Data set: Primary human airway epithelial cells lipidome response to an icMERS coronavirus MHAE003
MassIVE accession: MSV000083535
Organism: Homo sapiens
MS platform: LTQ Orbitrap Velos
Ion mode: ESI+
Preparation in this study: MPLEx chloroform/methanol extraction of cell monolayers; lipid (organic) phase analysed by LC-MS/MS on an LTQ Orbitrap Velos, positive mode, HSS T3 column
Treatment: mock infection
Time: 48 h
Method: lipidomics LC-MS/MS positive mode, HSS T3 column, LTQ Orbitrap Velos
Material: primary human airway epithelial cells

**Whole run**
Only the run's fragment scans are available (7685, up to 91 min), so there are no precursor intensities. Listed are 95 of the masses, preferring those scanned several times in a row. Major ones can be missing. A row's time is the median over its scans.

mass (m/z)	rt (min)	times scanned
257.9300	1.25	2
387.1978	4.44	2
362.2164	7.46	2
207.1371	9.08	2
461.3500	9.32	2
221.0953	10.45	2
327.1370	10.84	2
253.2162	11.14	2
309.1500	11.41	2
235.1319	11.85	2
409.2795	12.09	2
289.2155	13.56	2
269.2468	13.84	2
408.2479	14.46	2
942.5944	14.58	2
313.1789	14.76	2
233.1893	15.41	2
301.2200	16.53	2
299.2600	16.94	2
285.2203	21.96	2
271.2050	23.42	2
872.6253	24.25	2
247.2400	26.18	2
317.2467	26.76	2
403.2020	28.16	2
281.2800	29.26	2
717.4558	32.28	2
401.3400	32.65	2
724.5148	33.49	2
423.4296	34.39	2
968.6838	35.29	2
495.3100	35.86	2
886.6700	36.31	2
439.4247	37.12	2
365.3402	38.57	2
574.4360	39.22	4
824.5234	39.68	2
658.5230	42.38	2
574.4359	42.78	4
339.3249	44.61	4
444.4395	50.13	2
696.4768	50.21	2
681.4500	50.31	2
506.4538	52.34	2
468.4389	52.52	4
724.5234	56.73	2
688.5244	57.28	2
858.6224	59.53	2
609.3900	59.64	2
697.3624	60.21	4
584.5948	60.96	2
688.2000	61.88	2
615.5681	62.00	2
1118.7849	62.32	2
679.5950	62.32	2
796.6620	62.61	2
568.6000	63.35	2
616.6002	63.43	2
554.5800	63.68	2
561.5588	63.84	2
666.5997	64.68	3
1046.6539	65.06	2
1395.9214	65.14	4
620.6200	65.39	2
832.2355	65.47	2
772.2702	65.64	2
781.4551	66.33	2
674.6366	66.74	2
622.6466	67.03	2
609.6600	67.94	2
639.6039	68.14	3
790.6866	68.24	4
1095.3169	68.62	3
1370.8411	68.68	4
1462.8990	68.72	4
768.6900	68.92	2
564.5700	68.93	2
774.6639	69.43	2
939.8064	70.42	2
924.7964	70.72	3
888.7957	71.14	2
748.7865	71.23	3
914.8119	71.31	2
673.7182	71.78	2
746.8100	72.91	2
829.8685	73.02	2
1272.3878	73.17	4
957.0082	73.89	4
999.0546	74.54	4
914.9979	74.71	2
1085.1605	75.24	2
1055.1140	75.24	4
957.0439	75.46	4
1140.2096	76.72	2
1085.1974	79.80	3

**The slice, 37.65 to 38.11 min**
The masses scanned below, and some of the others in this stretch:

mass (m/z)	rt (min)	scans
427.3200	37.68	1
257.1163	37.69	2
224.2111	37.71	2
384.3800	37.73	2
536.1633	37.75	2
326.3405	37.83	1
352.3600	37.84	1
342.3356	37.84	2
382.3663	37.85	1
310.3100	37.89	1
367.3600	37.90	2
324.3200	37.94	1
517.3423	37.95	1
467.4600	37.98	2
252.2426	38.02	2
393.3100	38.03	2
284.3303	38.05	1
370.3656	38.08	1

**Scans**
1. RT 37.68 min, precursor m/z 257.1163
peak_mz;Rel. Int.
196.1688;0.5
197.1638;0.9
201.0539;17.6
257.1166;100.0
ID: C16H17O3+; most likely C16H16O3 as [M+H]+. No structure assigned.
Peak formulas, by exact mass:
257.1166 precursor
201.0539 C12H9O3+ (C4H8 lost)

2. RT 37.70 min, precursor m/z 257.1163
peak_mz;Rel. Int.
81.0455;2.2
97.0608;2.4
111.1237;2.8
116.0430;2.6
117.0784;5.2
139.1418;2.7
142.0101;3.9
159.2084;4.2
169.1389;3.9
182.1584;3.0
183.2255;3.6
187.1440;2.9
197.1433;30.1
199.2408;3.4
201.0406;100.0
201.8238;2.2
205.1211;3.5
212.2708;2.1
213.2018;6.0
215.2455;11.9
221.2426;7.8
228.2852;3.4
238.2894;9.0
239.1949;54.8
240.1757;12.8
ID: Tentative composition C16H17O3+. This scan alone may not settle the call. Much of the strong signal is not assigned to this ion.

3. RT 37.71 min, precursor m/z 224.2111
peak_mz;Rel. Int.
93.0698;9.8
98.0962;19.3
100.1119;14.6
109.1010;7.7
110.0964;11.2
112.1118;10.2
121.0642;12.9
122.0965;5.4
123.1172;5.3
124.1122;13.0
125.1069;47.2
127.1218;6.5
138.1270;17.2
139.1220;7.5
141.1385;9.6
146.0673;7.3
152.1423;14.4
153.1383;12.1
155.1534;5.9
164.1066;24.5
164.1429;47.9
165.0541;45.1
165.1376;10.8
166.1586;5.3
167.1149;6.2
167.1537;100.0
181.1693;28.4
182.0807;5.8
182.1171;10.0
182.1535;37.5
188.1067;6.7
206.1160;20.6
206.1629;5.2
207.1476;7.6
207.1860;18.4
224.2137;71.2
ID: C13H26N3+; most likely C13H25N3 as [M+H]+. No structure assigned. This scan alone may not settle the call.
Peak formulas, by exact mass:
224.2137 precursor
207.1860 C13H23N2+ (NH3 lost)
181.1693 C11H21N2+ (C2H5N lost)
167.1537 C10H19N2+ (C3H7N lost)
166.1586 C11H20N+ (C2H6N2 lost)
165.1376 C10H17N2+ (C3H9N lost)
164.1429 C11H18N+ (C2H8N2 lost)
155.1534 C9H19N2+ (C4H7N lost)
153.1383 C9H17N2+ (C4H9N lost)
152.1423 C10H18N+ (C3H8N2 lost)
141.1385 C8H17N2+ (C5H9N lost)
139.1220 C8H15N2+ (C5H11N lost)
138.1270 C9H16N+ (C4H10N2 lost)
127.1218 C7H15N2+ (C6H11N lost)
125.1069 C7H13N2+ (C6H13N lost)
124.1122 C8H14N+
123.1172 C9H15+
122.0965 C8H12N+
112.1118 C7H14N+
110.0964 C7H12N+
109.1010 C8H13+
100.1119 C6H14N+
98.0962 C6H12N+
93.0698 C7H9+

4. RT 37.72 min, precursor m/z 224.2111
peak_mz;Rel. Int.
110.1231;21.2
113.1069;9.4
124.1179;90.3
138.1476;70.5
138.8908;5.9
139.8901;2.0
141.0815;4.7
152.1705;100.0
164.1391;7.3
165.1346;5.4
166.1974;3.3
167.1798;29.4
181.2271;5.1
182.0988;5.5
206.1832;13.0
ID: The ion is C13H26N3+. This scan alone may not settle the call. Much of the strong signal is not assigned to this ion.

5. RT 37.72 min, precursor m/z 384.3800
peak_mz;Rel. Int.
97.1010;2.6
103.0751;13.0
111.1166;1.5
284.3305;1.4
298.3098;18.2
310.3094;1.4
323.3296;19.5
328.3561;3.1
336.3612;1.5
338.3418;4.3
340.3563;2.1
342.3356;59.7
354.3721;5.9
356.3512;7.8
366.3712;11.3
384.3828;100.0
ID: Tentative composition C24H50NO2+.
Peak formulas, by exact mass:
384.3828 precursor
366.3712 C24H48NO+ (H2O lost)
356.3512 C22H46NO2+ (C2H4 lost)
354.3721 C23H48NO+ (CH2O lost)
342.3356 C21H44NO2+ (C3H6 lost)
338.3418 C22H44NO+ (C2H6O lost)
328.3561 C21H46NO+ (C3H4O lost)
323.3296 C22H43O+ (C2H7NO lost)
298.3098 C19H40NO+ (C5H10O lost)
103.0751 C5H11O2+
97.1010 C7H13+

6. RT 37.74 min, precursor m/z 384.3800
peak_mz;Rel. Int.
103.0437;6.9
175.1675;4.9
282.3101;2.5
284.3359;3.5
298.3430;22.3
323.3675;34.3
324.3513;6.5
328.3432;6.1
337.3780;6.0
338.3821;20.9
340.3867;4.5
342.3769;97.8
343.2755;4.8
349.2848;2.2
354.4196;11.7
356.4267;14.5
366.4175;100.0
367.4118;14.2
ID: Tentative composition C24H50NO2+. This scan alone may not settle the call. Much of the strong signal is not assigned to this ion.

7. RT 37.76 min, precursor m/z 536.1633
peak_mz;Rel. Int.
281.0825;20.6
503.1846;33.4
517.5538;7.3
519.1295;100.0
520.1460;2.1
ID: Likely siloxane background ion. This scan alone may not settle the call.

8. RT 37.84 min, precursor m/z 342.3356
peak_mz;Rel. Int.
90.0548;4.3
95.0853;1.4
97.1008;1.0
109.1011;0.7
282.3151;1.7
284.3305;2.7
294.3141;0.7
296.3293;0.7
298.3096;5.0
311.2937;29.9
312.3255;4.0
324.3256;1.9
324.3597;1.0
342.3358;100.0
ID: The ion is C21H44NO2+.
Peak formulas, by exact mass:
342.3358 precursor
324.3256 C21H42NO+ (H2O lost)
312.3255 C20H42NO+ (CH2O lost)
311.2937 C20H39O2+ (CH5N lost)
298.3096 C19H40NO+ (C2H4O lost)
284.3305 C19H42N+ (C2H2O2 lost)
282.3151 C19H40N+ (C2H4O2 lost)
95.0853 C7H11+
90.0548 C3H8NO2+

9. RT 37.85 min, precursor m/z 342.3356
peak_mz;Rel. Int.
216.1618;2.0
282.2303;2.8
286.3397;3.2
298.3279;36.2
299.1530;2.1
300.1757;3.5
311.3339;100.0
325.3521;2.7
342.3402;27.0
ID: The ion is C21H44NO2+. This scan alone may not settle the call.

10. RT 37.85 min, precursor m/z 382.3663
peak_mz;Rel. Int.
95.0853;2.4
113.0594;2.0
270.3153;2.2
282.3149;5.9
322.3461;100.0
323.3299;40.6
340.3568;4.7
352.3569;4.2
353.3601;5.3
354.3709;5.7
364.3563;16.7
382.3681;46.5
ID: C24H48NO2+; most likely C24H47NO2 as [M+H]+. No structure assigned.
Peak formulas, by exact mass:
382.3681 precursor
364.3563 C24H46NO+ (H2O lost)
354.3709 C23H48NO+ (CO lost)
352.3569 C23H46NO+ (CH2O lost)
340.3568 C22H46NO+ (C2H2O lost)
323.3299 C22H43O+ (C2H5NO lost)
322.3461 C22H44N+ (C2H4O2 lost)
282.3149 C19H40N+

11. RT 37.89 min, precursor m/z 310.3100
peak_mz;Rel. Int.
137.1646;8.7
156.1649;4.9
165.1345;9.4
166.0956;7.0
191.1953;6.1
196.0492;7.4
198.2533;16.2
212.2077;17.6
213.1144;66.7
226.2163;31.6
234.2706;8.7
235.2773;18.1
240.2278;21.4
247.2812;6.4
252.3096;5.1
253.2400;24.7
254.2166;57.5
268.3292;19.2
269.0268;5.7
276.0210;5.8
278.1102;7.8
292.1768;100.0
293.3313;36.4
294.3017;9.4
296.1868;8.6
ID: Tentative composition C20H40NO+. This scan alone may not settle the call. Much of the strong signal is not assigned to this ion.

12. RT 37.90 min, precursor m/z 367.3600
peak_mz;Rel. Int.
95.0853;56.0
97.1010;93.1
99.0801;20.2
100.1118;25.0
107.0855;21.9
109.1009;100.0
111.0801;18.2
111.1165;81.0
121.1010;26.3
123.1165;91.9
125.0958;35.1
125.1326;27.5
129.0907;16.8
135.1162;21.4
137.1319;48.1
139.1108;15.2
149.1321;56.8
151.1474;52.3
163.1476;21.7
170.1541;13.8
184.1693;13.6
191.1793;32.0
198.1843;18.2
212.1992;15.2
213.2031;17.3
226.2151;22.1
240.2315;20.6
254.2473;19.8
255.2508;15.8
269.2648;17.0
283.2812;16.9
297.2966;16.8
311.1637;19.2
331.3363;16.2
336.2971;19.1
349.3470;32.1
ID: By mass alone: 163.1476 C12H19+, 151.1474 C11H19+, 149.1321 C11H17+, 137.1319 C10H17+, 135.1162 C10H15+, 125.1326 C9H17+, 123.1165 C9H15+, 121.1010 C9H13+, 111.1165 C8H15+, 109.1009 C8H13+, 107.0855 C8H11+, 100.1118 C6H14N+, 97.1010 C7H13+, 95.0853 C7H11+. No formula scored well. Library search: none.

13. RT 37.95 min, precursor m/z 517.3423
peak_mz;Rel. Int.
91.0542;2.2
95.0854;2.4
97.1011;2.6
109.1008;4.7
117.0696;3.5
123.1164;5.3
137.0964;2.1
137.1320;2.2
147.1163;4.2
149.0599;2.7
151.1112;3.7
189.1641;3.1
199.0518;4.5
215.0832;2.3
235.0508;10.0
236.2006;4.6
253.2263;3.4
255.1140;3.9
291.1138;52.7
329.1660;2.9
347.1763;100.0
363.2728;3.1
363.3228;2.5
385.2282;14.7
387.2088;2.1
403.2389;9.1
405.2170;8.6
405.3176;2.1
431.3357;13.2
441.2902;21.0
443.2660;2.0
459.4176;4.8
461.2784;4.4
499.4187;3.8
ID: Tentative composition C31H50O4P+.
Peak formulas, by exact mass:
461.2784 C27H42O4P+ (C4H8 lost)
405.2170 C23H34O4P+
403.2389 C24H36O3P+
347.1763 C20H28O3P+
291.1138 C16H20O3P+
235.0508 C12H12O3P+
199.0518 C9H12O3P+
147.1163 C11H15+
123.1164 C9H15+
109.1008 C8H13+

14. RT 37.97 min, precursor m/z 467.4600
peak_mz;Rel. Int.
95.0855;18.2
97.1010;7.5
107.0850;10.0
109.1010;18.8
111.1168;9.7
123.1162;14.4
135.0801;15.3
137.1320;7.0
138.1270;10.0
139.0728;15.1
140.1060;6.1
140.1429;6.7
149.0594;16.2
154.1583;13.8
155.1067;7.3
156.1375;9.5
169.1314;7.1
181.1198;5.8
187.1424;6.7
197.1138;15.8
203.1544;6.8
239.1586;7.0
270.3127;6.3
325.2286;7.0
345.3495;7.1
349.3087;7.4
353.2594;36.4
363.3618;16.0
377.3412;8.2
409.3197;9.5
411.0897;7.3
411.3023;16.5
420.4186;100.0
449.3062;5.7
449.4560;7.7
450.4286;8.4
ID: By mass alone: 155.1067 C9H15O2+, 154.1583 C10H20N+, 140.1429 C9H18N+, 138.1270 C9H16N+, 137.1320 C10H17+, 123.1162 C9H15+, 111.1168 C8H15+, 109.1010 C8H13+, 107.0850 C8H11+, 97.1010 C7H13+, 95.0855 C7H11+. No formula scored well. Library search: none.

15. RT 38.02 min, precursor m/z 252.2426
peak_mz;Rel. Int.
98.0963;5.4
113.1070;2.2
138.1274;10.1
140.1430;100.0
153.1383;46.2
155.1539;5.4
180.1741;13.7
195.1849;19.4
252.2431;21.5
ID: C15H30N3+; most likely C15H29N3 as [M+H]+. No structure assigned.
Peak formulas, by exact mass:
252.2431 precursor
195.1849 C12H23N2+ (C3H7N lost)
180.1741 C12H22N+ (C3H8N2 lost)
155.1539 C9H19N2+ (C6H11N lost)
153.1383 C9H17N2+ (C6H13N lost)
140.1430 C9H18N+
138.1274 C9H16N+
98.0963 C6H12N+

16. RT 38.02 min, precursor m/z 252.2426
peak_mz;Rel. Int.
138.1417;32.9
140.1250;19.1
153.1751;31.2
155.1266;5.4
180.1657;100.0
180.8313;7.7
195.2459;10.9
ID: The ion is C15H30N3+. This scan alone may not settle the call. Much of the strong signal is not assigned to this ion.

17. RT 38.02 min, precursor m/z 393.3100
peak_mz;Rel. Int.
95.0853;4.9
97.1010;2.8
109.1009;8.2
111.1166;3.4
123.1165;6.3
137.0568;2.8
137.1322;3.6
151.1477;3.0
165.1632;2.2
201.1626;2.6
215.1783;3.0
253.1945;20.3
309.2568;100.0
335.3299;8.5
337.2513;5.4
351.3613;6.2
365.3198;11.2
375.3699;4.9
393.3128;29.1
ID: By mass alone: 123.1165 C9H15+, 109.1009 C8H13+. Formula candidates: C23H41N2O3+ 0.13. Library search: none.

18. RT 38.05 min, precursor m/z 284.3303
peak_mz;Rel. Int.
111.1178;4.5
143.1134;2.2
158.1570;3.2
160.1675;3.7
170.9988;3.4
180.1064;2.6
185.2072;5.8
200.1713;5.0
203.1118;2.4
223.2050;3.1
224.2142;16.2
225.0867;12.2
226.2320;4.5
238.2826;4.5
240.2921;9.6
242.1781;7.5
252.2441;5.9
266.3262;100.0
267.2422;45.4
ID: Tentative composition C19H42N+. Much of the strong signal is not assigned to this ion.

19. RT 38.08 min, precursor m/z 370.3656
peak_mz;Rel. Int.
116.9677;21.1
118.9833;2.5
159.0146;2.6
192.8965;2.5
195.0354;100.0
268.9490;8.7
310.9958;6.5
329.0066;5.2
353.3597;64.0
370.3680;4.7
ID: Tentative composition C23H48NO2+. This scan alone may not settle the call. Much of the strong signal is not assigned to this ion.

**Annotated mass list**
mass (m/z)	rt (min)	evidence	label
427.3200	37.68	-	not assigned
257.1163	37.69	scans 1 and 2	probably C16H16O3 [M+H]+
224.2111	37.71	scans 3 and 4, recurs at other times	probably C13H25N3 [M+H]+ (perhaps background, or a peak's tail)
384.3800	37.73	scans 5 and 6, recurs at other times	tentatively C24H50NO2+ (perhaps background, or a peak's tail)
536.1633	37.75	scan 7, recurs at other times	probably a siloxane background ion (perhaps background, or a peak's tail)
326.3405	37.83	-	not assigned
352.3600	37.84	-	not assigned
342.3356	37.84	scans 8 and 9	C21H44NO2+
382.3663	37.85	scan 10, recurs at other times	probably C24H47NO2 [M+H]+ (perhaps background, or a peak's tail)
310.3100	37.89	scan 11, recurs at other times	tentatively C20H40NO+ (the spectrum may be mixed) (perhaps background, or a peak's tail)
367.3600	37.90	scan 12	not assigned
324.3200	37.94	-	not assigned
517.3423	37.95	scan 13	tentatively C31H50O4P+
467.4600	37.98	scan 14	not assigned
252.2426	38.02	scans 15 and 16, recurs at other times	probably C15H29N3 [M+H]+ (perhaps background, or a peak's tail)
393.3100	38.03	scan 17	not assigned
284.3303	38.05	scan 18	tentatively C19H42N+ (the spectrum may be mixed)
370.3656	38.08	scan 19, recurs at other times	tentatively C23H48NO2+ (the spectrum may be mixed) (perhaps background, or a peak's tail)